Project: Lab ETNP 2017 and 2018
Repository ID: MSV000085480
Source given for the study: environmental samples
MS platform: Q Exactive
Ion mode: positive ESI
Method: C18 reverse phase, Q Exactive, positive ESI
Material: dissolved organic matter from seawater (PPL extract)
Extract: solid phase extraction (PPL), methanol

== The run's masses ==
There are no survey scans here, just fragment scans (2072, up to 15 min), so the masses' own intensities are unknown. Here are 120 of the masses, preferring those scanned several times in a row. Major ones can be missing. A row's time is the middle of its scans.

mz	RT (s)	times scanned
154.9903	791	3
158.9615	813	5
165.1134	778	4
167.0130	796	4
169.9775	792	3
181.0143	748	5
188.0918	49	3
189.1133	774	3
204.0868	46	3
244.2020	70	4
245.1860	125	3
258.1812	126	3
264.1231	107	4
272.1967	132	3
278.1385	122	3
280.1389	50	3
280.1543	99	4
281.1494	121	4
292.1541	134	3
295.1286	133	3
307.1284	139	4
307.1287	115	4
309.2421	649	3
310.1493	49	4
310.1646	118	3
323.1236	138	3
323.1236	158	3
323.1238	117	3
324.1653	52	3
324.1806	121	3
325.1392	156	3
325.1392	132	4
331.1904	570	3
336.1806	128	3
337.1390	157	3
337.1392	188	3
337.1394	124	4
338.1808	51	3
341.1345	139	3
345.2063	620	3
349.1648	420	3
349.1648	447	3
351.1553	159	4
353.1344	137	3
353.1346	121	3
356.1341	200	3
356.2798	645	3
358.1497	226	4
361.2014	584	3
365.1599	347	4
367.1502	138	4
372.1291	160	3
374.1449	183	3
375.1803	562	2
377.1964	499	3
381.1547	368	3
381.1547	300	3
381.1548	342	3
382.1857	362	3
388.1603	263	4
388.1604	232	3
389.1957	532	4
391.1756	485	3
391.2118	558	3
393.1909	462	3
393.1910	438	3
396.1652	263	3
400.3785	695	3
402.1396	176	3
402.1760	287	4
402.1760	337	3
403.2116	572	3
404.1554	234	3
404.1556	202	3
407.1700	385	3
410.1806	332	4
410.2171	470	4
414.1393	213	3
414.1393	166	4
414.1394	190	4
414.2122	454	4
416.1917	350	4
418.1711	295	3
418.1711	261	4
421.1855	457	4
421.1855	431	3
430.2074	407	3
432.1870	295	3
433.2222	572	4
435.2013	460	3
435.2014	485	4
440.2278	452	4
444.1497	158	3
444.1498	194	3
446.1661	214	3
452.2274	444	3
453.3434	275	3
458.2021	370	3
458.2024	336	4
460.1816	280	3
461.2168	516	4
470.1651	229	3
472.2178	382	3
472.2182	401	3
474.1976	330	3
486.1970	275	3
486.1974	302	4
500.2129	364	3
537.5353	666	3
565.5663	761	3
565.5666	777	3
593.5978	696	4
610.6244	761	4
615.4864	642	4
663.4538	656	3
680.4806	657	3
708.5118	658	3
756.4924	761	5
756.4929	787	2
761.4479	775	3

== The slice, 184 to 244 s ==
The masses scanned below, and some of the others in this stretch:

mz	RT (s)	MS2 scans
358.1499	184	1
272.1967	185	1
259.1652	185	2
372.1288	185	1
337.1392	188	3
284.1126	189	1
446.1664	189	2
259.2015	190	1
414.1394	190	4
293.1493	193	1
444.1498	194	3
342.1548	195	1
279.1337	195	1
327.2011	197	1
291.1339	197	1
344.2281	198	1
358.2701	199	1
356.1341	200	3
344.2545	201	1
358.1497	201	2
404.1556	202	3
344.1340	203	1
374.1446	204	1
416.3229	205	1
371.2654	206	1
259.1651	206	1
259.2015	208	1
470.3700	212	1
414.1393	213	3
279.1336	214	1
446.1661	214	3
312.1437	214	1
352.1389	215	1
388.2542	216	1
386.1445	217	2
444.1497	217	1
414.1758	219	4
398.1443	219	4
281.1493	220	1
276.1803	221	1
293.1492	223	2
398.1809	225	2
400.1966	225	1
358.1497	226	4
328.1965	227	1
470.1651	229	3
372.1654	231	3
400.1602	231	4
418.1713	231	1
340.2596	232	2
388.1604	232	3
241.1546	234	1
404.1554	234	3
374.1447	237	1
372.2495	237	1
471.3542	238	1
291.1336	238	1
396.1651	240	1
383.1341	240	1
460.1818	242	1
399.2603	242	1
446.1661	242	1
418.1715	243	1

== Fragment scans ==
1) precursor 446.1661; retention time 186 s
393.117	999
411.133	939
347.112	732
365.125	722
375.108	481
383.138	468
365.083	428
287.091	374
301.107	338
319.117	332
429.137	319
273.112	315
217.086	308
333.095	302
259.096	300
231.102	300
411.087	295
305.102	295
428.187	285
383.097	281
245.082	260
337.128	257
Ion C19H28NO11+, likely [M+NH4]+ of C19H24O11; structure open.
Peak assignments: 217.086: C13H13O3+; 231.102: C14H15O3+; 245.082: C14H13O4+; 273.112: C16H17O4+; 287.091: C16H15O5+; 301.107: C17H17O5+; 305.102: C16H17O6+; 319.117: C17H19O6+; 333.095: C17H17O7+; 337.128: C17H21O7+ (C2H7NO4 lost); 347.112: C18H19O7+; 365.125: C18H21O8+; 375.108: C19H19O8+; 383.097: C17H19O10+; 393.117: C19H21O9+ (2 H2O + NH3 lost); 429.137: C19H25O11+ (NH3 lost)

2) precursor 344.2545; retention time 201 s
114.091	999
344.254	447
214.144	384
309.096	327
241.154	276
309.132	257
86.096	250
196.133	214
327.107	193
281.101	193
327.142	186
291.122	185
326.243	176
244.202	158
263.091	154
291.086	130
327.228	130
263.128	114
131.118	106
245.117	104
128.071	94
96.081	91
Ion C17H34N3O4+, likely [M+H]+ of C17H33N3O4; structure open.
Peak assignments: 86.096: C5H12N+; 96.081: C6H10N+; 114.091: C6H12NO+; 128.071: C6H10NO2+; 131.118: C6H15N2O+; 196.133: C11H18NO2+ (C6H16N2O2 lost); 214.144: C11H20NO3+ (C6H14N2O lost); 241.154: C12H21N2O3+ (C5H13NO lost); 244.202: C12H26N3O2+ (C5H8O2 lost); 326.243: C17H32N3O3+ (H2O lost); 327.228: C17H31N2O4+ (NH3 lost); 344.254: C17H34N3O4+ (precursor)

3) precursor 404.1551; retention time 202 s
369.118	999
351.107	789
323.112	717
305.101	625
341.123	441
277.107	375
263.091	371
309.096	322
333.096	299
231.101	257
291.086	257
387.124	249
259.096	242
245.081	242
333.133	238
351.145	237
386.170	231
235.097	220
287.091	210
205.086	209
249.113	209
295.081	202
Ion C17H26NO10+, likely [M+NH4]+ of C17H22O10; structure open.
Peak assignments: 205.086: C12H13O3+ (C5H13NO7 lost); 231.101: C14H15O3+; 235.097: C13H15O4+ (C4H11NO6 lost); 245.081: C14H13O4+; 249.113: C14H17O4+ (C3H9NO6 lost); 259.096: C15H15O4+; 263.091: C14H15O5+; 277.107: C15H17O5+; 287.091: C16H15O5+; 291.086: C15H15O6+; 295.081: C14H15O7+; 305.101: C16H17O6+; 309.096: C15H17O7+; 323.112: C16H19O7+; 333.096: C17H17O7+; 341.123: C16H21O8+ (CH5NO2 lost); 351.107: C17H19O8+ (2 H2O + NH3 lost); 369.118: C17H21O9+ (H2O + NH3 lost)

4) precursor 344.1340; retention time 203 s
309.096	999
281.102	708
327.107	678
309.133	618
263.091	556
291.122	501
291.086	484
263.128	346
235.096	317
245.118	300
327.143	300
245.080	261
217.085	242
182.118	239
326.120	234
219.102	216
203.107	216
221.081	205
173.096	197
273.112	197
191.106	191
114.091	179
The ion is C15H22NO8+.
Peak assignments: 173.096: C12H13O+ (C3H9NO7 lost); 182.118: C10H16NO2+ (C5H6O6 lost); 191.106: C12H15O2+ (C3H7NO6 lost); 203.107: C13H15O2+ (C2H7NO6 lost); 217.085: C13H13O3+; 219.102: C13H15O3+ (C2H7NO5 lost); 221.081: C12H13O4+ (C3H9NO4 lost); 235.096: C13H15O4+ (C2H7NO4 lost); 245.080: C14H13O4+; 263.091: C14H15O5+; 281.102: C14H17O6+ (CH5NO2 lost); 291.086: C15H15O6+ (2 H2O + NH3 lost); 309.096: C15H17O7+ (H2O + NH3 lost); 327.107: C15H19O8+ (NH3 lost)

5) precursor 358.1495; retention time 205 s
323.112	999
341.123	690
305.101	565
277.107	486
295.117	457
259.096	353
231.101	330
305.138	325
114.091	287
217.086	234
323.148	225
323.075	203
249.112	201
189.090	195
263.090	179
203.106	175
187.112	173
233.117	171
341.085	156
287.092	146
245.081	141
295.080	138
The ion is C16H24NO8+.
Peak assignments: 187.112: C13H15O+ (C3H9NO7 lost); 189.090: C12H13O2+ (C4H11NO6 lost); 203.106: C13H15O2+ (C3H9NO6 lost); 217.086: C13H13O3+; 231.101: C14H15O3+; 233.117: C14H17O3+ (C2H7NO5 lost); 245.081: C14H13O4+; 249.112: C14H17O4+ (C2H7NO4 lost); 259.096: C15H15O4+; 263.090: C14H15O5+; 277.107: C15H17O5+; 287.092: C16H15O5+; 295.080: C14H15O7+; 295.117: C15H19O6+ (CH5NO2 lost); 305.101: C16H17O6+ (2 H2O + NH3 lost); 323.112: C16H19O7+ (H2O + NH3 lost); 341.123: C16H21O8+ (NH3 lost)

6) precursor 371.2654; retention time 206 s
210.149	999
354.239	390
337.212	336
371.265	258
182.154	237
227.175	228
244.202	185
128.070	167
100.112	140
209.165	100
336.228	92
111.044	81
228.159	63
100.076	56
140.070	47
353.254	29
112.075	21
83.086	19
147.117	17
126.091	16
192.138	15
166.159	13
The ion is C18H35N4O4+.
Peak assignments: 100.076: C5H10NO+; 100.112: C6H14N+; 111.044: C6H7O2+; 128.070: C6H10NO2+; 140.070: C7H10NO2+; 182.154: C11H20NO+ (C7H15N3O3 lost); 209.165: C12H21N2O+ (C6H14N2O3 lost); 210.149: C12H20NO2+ (C6H15N3O2 lost); 227.175: C12H23N2O2+ (C6H12N2O2 lost); 228.159: C12H22NO3+ (C6H13N3O lost); 244.202: C12H26N3O2+ (C6H9NO2 lost); 336.228: C18H30N3O3+ (H2O + NH3 lost); 354.239: C18H32N3O4+ (NH3 lost); 371.265: C18H35N4O4+ (precursor)

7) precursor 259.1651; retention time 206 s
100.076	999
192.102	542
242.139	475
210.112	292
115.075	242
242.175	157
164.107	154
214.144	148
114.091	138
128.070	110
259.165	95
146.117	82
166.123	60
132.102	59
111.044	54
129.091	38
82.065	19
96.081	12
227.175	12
Ion C12H23N2O4+, likely [M+H]+ of C12H22N2O4; structure open.
Peak assignments: 100.076: C5H10NO+ (C7H13NO3 lost); 111.044: C6H7O2+ (C6H16N2O2 lost); 114.091: C6H12NO+ (C6H11NO3 lost); 115.075: C6H11O2+ (C6H12N2O2 lost); 128.070: C6H10NO2+ (C6H13NO2 lost); 132.102: C6H14NO2+ (C6H9NO2 lost); 146.117: C7H16NO2+ (C5H7NO2 lost); 164.107: C10H14NO+; 166.123: C10H16NO+ (C2H7NO3 lost); 192.102: C11H14NO2+; 210.112: C11H16NO3+; 214.144: C11H20NO3+ (CH3NO lost); 242.139: C12H20NO4+ (NH3 lost); 259.165: C12H23N2O4+ (precursor)

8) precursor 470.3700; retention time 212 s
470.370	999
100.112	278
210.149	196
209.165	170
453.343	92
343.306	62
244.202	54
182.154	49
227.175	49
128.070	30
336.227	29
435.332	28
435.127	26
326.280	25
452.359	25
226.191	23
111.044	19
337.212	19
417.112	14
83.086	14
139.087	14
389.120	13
Ion C24H48N5O4+, likely [M+H]+ of C24H47N5O4; structure open.
Peak assignments: 83.086: C6H11+; 100.112: C6H14N+; 111.044: C6H7O2+; 128.070: C6H10NO2+; 139.087: C7H11N2O+; 182.154: C11H20NO+; 209.165: C12H21N2O+; 210.149: C12H20NO2+; 226.191: C12H24N3O+; 227.175: C12H23N2O2+; 244.202: C12H26N3O2+; 326.280: C18H36N3O2+ (C6H12N2O2 lost); 343.306: C18H39N4O2+ (C6H9NO2 lost); 435.332: C24H43N4O3+ (H2O + NH3 lost); 452.359: C24H46N5O3+ (H2O lost); 453.343: C24H45N4O4+ (NH3 lost); 470.370: C24H48N5O4+ (precursor)

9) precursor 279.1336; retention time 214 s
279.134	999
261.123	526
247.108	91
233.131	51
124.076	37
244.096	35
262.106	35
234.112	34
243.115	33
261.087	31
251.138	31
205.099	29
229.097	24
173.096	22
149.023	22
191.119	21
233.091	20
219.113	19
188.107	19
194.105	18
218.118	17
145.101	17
The ion is C14H19N2O4+.
Peak assignments: 124.076: C7H10NO+ (C7H9NO3 lost); 149.023: C8H5O3+ (C6H14N2O lost); 173.096: C12H13O+ (C2H6N2O3 lost); 229.097: C13H13N2O2+; 234.112: C13H16NO3+ (CH3NO lost); 244.096: C14H14NO3+ (H2O + NH3 lost); 247.108: C13H15N2O3+ (CH4O lost); 251.138: C13H19N2O3+ (CO lost); 261.123: C14H17N2O3+ (H2O lost); 262.106: C14H16NO4+ (NH3 lost); 279.134: C14H19N2O4+ (precursor)

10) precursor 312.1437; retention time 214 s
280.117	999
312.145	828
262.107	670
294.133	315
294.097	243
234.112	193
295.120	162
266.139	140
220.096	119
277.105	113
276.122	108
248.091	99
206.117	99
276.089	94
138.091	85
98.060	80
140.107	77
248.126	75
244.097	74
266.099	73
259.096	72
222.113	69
Ion C15H22NO6+, likely [M+H]+ of C15H21NO6; structure open.
Peak assignments: 98.060: C5H8NO+; 138.091: C8H12NO+ (C7H10O5 lost); 140.107: C8H14NO+ (C7H8O5 lost); 206.117: C12H16NO2+ (C3H6O4 lost); 220.096: C12H14NO3+ (C3H8O3 lost); 222.113: C12H16NO3+ (C3H6O3 lost); 234.112: C13H16NO3+ (C2H6O3 lost); 244.097: C14H14NO3+; 248.091: C13H14NO4+; 259.096: C15H15O4+ (2 H2O + NH3 lost); 262.107: C14H16NO4+; 266.139: C14H20NO4+ (CH2O2 lost); 276.122: C15H18NO4+ (2 H2O lost); 280.117: C14H18NO5+ (CH4O lost); 294.133: C15H20NO5+ (H2O lost); 312.145: C15H22NO6+ (precursor)

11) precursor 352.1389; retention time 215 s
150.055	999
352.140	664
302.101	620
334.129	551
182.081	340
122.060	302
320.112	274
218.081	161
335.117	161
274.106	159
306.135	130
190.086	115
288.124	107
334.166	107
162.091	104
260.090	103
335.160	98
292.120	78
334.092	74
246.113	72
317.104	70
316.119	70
The ion is C17H22NO7+.
Peak assignments: 122.060: C7H8NO+; 150.055: C8H8NO2+; 162.091: C10H12NO+ (C7H10O6 lost); 182.081: C9H12NO3+ (C8H10O4 lost); 190.086: C11H12NO2+ (C6H10O5 lost); 218.081: C12H12NO3+ (C5H10O4 lost); 246.113: C14H16NO3+ (C3H6O4 lost); 260.090: C11H16O7+•; 274.106: C15H16NO4+ (C2H6O3 lost); 288.124: C16H18NO4+ (CH2O2 + H2O lost); 302.101: C16H16NO5+; 306.135: C16H20NO5+ (CH2O2 lost); 316.119: C17H18NO5+ (2 H2O lost); 320.112: C16H18NO6+ (CH4O lost); 334.129: C17H20NO6+ (H2O lost); 352.140: C17H22NO7+ (precursor)

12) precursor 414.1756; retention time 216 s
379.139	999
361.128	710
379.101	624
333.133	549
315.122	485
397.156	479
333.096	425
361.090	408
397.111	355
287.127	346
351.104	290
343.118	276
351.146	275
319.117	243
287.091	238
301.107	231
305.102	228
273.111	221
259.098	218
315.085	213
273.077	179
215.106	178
Ion C19H28NO9+, likely [M+NH4]+ of C19H24O9; structure open.
Peak assignments: 215.106: C14H15O2+ (C5H13NO7 lost); 273.111: C16H17O4+; 287.091: C16H15O5+; 287.127: C17H19O4+; 301.107: C17H17O5+; 305.102: C16H17O6+; 315.085: C17H15O6+; 315.122: C18H19O5+; 319.117: C17H19O6+; 333.096: C17H17O7+; 333.133: C18H21O6+; 343.118: C19H19O6+; 361.128: C19H21O7+ (2 H2O + NH3 lost); 379.139: C19H23O8+ (H2O + NH3 lost)

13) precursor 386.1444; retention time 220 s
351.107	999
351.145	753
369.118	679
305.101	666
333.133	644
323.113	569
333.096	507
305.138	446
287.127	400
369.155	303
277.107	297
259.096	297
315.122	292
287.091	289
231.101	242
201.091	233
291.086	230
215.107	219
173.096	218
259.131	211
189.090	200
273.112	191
Ion C17H24NO9+, likely [M+NH4]+ of C17H20O9; structure open.
Peak assignments: 173.096: C12H13O+; 189.090: C12H13O2+ (C5H11NO7 lost); 201.091: C13H13O2+ (C4H11NO7 lost); 215.107: C14H15O2+ (C3H9NO7 lost); 231.101: C14H15O3+ (C3H9NO6 lost); 259.096: C15H15O4+; 273.112: C16H17O4+; 277.107: C15H17O5+ (C2H7NO4 lost); 287.091: C16H15O5+; 291.086: C15H15O6+; 305.101: C16H17O6+; 323.113: C16H19O7+ (CH5NO2 lost); 333.096: C17H17O7+ (2 H2O + NH3 lost); 351.107: C17H19O8+ (H2O + NH3 lost); 369.118: C17H21O9+ (NH3 lost)

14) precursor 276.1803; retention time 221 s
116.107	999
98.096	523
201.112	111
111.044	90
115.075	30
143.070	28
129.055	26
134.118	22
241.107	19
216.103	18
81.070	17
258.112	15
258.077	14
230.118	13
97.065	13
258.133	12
Ion C13H26NO5+, likely [M+H]+ of C13H25NO5; structure open.
Peak assignments: 98.096: C6H12N+ (C7H14O5 lost); 111.044: C6H7O2+; 116.107: C6H14NO+ (C7H12O4 lost); 201.112: C10H17O4+ (C3H9NO lost)

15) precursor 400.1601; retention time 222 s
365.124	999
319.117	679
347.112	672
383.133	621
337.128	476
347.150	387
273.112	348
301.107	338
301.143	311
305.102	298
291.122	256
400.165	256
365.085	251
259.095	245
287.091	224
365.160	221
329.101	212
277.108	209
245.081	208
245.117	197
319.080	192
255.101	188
Ion C18H26NO9+, likely [M+NH4]+ of C18H22O9; structure open.
Peak assignments: 245.117: C15H17O3+ (C3H9NO6 lost); 255.101: C16H15O3+; 273.112: C16H17O4+; 277.108: C15H17O5+ (C3H9NO4 lost); 287.091: C16H15O5+; 291.122: C16H19O5+ (C2H7NO4 lost); 301.107: C17H17O5+; 305.102: C16H17O6+; 319.080: C16H15O7+; 319.117: C17H19O6+; 329.101: C18H17O6+; 337.128: C17H21O7+ (CH5NO2 lost); 347.112: C18H19O7+ (2 H2O + NH3 lost); 365.124: C18H21O8+ (H2O + NH3 lost); 383.133: C18H23O9+ (NH3 lost)

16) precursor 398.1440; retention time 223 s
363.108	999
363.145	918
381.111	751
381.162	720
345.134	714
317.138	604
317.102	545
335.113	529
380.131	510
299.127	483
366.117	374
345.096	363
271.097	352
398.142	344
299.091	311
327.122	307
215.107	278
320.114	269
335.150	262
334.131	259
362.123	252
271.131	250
The ion is C18H24NO9+.
Peak assignments: 215.107: C14H15O2+ (C4H9NO7 lost); 271.097: C16H15O4+; 299.091: C17H15O5+; 317.102: C17H17O6+; 320.114: C16H18NO6+ (C2H6O3 lost); 335.113: C17H19O7+ (CH5NO2 lost); 345.096: C18H17O7+ (2 H2O + NH3 lost); 362.123: C18H20NO7+ (2 H2O lost); 363.108: C18H19O8+ (H2O + NH3 lost); 366.117: C17H20NO8+ (CH4O lost); 398.142: C18H24NO9+ (precursor)

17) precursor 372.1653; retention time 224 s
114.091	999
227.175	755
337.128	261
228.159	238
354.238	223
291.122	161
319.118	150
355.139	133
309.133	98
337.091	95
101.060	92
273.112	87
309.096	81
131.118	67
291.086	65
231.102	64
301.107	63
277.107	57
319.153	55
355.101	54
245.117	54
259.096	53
The ion is C17H26NO8+.
Peak assignments: 101.060: C5H9O2+; 228.159: C12H22NO3+ (C5H4O5 lost); 231.102: C14H15O3+; 245.117: C15H17O3+; 259.096: C15H15O4+; 273.112: C16H17O4+; 277.107: C15H17O5+; 291.086: C15H15O6+; 291.122: C16H19O5+; 301.107: C17H17O5+; 309.096: C15H17O7+; 309.133: C16H21O6+ (CH5NO2 lost); 319.118: C17H19O6+ (2 H2O + NH3 lost); 337.128: C17H21O7+ (H2O + NH3 lost); 355.139: C17H23O8+ (NH3 lost)

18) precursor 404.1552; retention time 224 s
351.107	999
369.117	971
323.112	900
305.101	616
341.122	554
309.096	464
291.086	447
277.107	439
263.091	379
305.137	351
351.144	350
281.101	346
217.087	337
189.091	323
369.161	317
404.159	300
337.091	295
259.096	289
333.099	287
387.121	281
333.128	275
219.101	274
Ion C17H26NO10+, likely [M+NH4]+ of C17H22O10; structure open.
Peak assignments: 189.091: C12H13O2+; 217.087: C13H13O3+; 219.101: C13H15O3+ (C4H11NO7 lost); 259.096: C15H15O4+; 263.091: C14H15O5+; 277.107: C15H17O5+; 281.101: C14H17O6+ (C3H9NO4 lost); 291.086: C15H15O6+; 305.101: C16H17O6+; 309.096: C15H17O7+; 323.112: C16H19O7+; 337.091: C16H17O8+; 341.122: C16H21O8+ (CH5NO2 lost); 351.107: C17H19O8+ (2 H2O + NH3 lost); 369.117: C17H21O9+ (H2O + NH3 lost); 404.159: C17H26NO10+ (precursor)

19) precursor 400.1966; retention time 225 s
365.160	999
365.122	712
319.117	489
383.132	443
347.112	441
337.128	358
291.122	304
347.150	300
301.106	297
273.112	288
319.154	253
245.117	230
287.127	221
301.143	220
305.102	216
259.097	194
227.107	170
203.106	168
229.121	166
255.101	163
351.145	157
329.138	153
Ion C19H30NO8+, likely [M+NH4]+ of C19H26O8; structure open.
Peak assignments: 203.106: C13H15O2+ (C6H15NO6 lost); 255.101: C16H15O3+; 273.112: C16H17O4+; 287.127: C17H19O4+; 291.122: C16H19O5+; 301.106: C17H17O5+; 301.143: C18H21O4+; 305.102: C16H17O6+; 319.117: C17H19O6+; 319.154: C18H23O5+; 329.138: C19H21O5+; 337.128: C17H21O7+; 347.150: C19H23O6+ (2 H2O + NH3 lost); 351.145: C18H23O7+; 365.160: C19H25O7+ (H2O + NH3 lost)

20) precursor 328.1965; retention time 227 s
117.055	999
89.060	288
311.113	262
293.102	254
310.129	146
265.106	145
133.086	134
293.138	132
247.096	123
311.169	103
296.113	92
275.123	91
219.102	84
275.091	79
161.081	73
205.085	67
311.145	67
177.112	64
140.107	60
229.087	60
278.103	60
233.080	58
Ion C13H30NO8+, likely [M+NH4]+ of C13H26O8; structure open.
Ranked candidates for C13H26O8 [M+NH4]+: 0.18 COC(=O)COCCOCCOCCOCCOCCO; 0.82 something else
Peak assignments: 89.060: C4H9O2+; 117.055: C5H9O3+; 133.086: C6H13O3+ (C7H17NO5 lost); 161.081: C7H13O4+; 177.112: C8H17O4+ (C5H13NO4 lost); 311.169: C13H27O8+ (NH3 lost)

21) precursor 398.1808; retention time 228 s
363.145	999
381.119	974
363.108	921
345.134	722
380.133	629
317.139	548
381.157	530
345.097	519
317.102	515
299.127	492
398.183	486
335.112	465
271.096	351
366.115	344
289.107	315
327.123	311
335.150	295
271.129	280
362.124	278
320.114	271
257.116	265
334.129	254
The ion is C19H28NO8+.
Peak assignments: 257.116: C16H17O3+; 271.096: C16H15O4+; 289.107: C16H17O5+; 299.127: C18H19O4+; 317.102: C17H17O6+; 317.139: C18H21O5+; 320.114: C16H18NO6+; 327.123: C19H19O5+; 334.129: C17H20NO6+; 335.112: C17H19O7+; 335.150: C18H23O6+ (CH5NO2 lost); 345.134: C19H21O6+ (2 H2O + NH3 lost); 363.145: C19H23O7+ (H2O + NH3 lost); 398.183: C19H28NO8+ (precursor)

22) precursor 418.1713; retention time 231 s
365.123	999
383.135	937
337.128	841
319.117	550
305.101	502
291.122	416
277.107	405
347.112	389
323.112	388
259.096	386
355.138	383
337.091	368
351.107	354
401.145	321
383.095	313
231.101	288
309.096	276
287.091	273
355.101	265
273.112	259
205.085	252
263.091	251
Ion C18H28NO10+, likely [M+NH4]+ of C18H24O10; structure open.
Peak assignments: 205.085: C12H13O3+; 259.096: C15H15O4+; 273.112: C16H17O4+; 277.107: C15H17O5+; 287.091: C16H15O5+; 291.122: C16H19O5+; 305.101: C16H17O6+; 309.096: C15H17O7+; 319.117: C17H19O6+; 323.112: C16H19O7+; 337.091: C16H17O8+; 337.128: C17H21O7+; 347.112: C18H19O7+; 351.107: C17H19O8+; 355.101: C16H19O9+; 355.138: C17H23O8+ (CH5NO2 lost); 365.123: C18H21O8+ (2 H2O + NH3 lost); 383.135: C18H23O9+ (H2O + NH3 lost); 401.145: C18H25O10+ (NH3 lost)

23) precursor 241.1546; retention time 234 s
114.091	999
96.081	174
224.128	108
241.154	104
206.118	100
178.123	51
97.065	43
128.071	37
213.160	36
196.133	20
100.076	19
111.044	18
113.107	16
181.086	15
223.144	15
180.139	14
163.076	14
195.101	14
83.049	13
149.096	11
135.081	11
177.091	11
The ion is C12H21N2O3+.
Peak assignments: 96.081: C6H10N+ (C6H11NO3 lost); 97.065: C6H9O+ (C6H12N2O2 lost); 114.091: C6H12NO+ (C6H9NO2 lost); 178.123: C11H16NO+ (CH5NO2 lost); 206.118: C12H16NO2+ (H2O + NH3 lost); 224.128: C12H18NO3+ (NH3 lost); 241.154: C12H21N2O3+ (precursor)

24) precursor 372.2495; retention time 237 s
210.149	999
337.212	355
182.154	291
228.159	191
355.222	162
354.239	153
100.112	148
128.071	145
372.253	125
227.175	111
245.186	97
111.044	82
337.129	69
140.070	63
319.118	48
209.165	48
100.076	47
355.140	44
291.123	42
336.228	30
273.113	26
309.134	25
Ion C18H34N3O5+, likely [M+H]+ of C18H33N3O5; structure open. Likely class: Fatty Acyls.
Peak assignments: 100.076: C5H10NO+; 100.112: C6H14N+; 111.044: C6H7O2+; 128.071: C6H10NO2+; 140.070: C7H10NO2+; 182.154: C11H20NO+ (C7H14N2O4 lost); 209.165: C12H21N2O+ (C6H13NO4 lost); 210.149: C12H20NO2+ (C6H14N2O3 lost); 227.175: C12H23N2O2+ (C6H11NO3 lost); 228.159: C12H22NO3+ (C6H12N2O2 lost); 245.186: C12H25N2O3+ (C6H9NO2 lost); 337.212: C18H29N2O4+ (H2O + NH3 lost); 354.239: C18H32N3O4+ (H2O lost); 355.222: C18H31N2O5+ (NH3 lost); 372.253: C18H34N3O5+ (precursor)

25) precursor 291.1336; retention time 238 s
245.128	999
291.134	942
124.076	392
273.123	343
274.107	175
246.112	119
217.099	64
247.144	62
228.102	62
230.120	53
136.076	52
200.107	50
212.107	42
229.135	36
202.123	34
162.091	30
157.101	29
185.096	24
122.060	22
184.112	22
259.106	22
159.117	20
The ion is C15H19N2O4+.
Peak assignments: 124.076: C7H10NO+ (C8H9NO3 lost); 136.076: C8H10NO+ (C7H9NO3 lost); 200.107: C13H14NO+ (C2H5NO3 lost); 212.107: C14H14NO+ (CH5NO3 lost); 228.102: C14H14NO2+ (CH5NO2 lost); 245.128: C14H17N2O2+ (CH2O2 lost); 246.112: C14H16NO3+ (CH3NO lost); 247.144: C14H19N2O2+ (CO2 lost); 273.123: C15H17N2O3+ (H2O lost); 274.107: C15H16NO4+ (NH3 lost); 291.134: C15H19N2O4+ (precursor)

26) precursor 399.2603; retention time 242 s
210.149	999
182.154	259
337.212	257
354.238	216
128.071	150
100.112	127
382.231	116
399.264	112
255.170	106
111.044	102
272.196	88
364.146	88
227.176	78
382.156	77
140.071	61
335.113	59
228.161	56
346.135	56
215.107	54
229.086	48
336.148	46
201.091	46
Ion C19H35N4O5+, likely [M+H]+ of C19H34N4O5; structure open. Likely class: Carboxylic acids and derivatives.
Peak assignments: 100.112: C6H14N+; 111.044: C6H7O2+; 128.071: C6H10NO2+; 140.071: C7H10NO2+; 182.154: C11H20NO+; 201.091: C13H13O2+; 210.149: C12H20NO2+ (C7H15N3O3 lost); 215.107: C14H15O2+; 227.176: C12H23N2O2+ (C7H12N2O3 lost); 228.161: C12H22NO3+ (C7H13N3O2 lost); 255.170: C13H23N2O3+ (C6H12N2O2 lost); 272.196: C13H26N3O3+ (C6H9NO2 lost); 337.212: C18H29N2O4+ (CH6N2O lost); 354.238: C18H32N3O4+ (CH3NO lost); 399.264: C19H35N4O5+ (precursor)

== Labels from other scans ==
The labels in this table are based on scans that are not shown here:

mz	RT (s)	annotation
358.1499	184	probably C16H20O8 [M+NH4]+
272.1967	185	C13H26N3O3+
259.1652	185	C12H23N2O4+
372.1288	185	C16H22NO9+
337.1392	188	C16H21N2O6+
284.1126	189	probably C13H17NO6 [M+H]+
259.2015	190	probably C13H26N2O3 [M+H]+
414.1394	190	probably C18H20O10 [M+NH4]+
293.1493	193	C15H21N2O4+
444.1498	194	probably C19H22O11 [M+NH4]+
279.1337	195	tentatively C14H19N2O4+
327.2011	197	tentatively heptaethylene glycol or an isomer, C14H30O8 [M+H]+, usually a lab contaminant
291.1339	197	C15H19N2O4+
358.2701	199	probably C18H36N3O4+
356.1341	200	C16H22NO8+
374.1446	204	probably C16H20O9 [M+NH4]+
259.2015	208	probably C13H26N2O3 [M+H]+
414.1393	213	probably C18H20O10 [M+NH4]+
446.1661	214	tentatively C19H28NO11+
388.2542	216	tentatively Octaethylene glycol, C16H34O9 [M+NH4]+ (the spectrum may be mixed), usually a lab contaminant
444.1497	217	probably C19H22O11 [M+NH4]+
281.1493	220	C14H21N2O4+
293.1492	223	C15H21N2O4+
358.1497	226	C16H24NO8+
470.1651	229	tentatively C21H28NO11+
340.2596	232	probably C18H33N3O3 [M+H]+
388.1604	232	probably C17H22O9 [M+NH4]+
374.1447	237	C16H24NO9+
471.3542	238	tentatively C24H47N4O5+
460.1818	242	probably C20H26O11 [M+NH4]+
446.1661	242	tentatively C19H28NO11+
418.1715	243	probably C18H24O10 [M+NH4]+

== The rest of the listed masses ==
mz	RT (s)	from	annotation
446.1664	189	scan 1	probably C19H24O11 [M+NH4]+
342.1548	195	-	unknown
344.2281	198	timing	probably [M+NH4]+ of the molecule that gives 327.2011 (tentatively heptaethylene glycol or an isomer), usually a lab contaminant
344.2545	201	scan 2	probably C17H33N3O4 [M+H]+
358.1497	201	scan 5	C16H24NO8+
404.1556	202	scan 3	probably C17H22O10 [M+NH4]+
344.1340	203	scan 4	C15H22NO8+
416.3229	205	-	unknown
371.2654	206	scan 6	C18H35N4O4+
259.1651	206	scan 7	probably C12H22N2O4 [M+H]+
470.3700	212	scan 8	probably C24H47N5O4 [M+H]+
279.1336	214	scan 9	C14H19N2O4+
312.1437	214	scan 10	probably C15H21NO6 [M+H]+
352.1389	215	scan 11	C17H22NO7+
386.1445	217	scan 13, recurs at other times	probably C17H20O9 [M+NH4]+ (perhaps background, or a peak's tail)
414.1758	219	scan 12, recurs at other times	probably C19H24O9 [M+NH4]+ (perhaps background, or a peak's tail)
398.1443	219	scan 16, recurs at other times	C18H24NO9+ (perhaps background, or a peak's tail)
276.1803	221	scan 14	probably C13H25NO5 [M+H]+
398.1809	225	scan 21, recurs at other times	C19H28NO8+ (perhaps background, or a peak's tail)
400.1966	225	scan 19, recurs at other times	probably C19H26O8 [M+NH4]+ (perhaps background, or a peak's tail)
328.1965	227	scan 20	probably C13H26O8 [M+NH4]+
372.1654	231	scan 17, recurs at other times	C17H26NO8+ (perhaps background, or a peak's tail)
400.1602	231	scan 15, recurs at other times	probably C18H22O9 [M+NH4]+ (perhaps background, or a peak's tail)
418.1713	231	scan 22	probably C18H24O10 [M+NH4]+
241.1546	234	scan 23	C12H21N2O3+
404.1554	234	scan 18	probably C17H22O10 [M+NH4]+
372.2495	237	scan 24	probably C18H33N3O5 [M+H]+
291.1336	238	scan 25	C15H19N2O4+
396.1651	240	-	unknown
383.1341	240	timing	probably [M+H-H2O]+ of the molecule that gives 418.1715 (C18H24O10)
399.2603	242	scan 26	probably C19H34N4O5 [M+H]+

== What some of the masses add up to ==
- At 197 s, 2 masses probably come from one molecule, tentatively heptaethylene glycol or an isomer (C14H30O8), usually a lab contaminant: 327.2011 [M+H]+ and 344.2281 [M+NH4]+.
- At 243 s, 2 masses probably come from one molecule, C18H24O10: 418.1715 [M+NH4]+ and 383.1341 [M+H-H2O]+.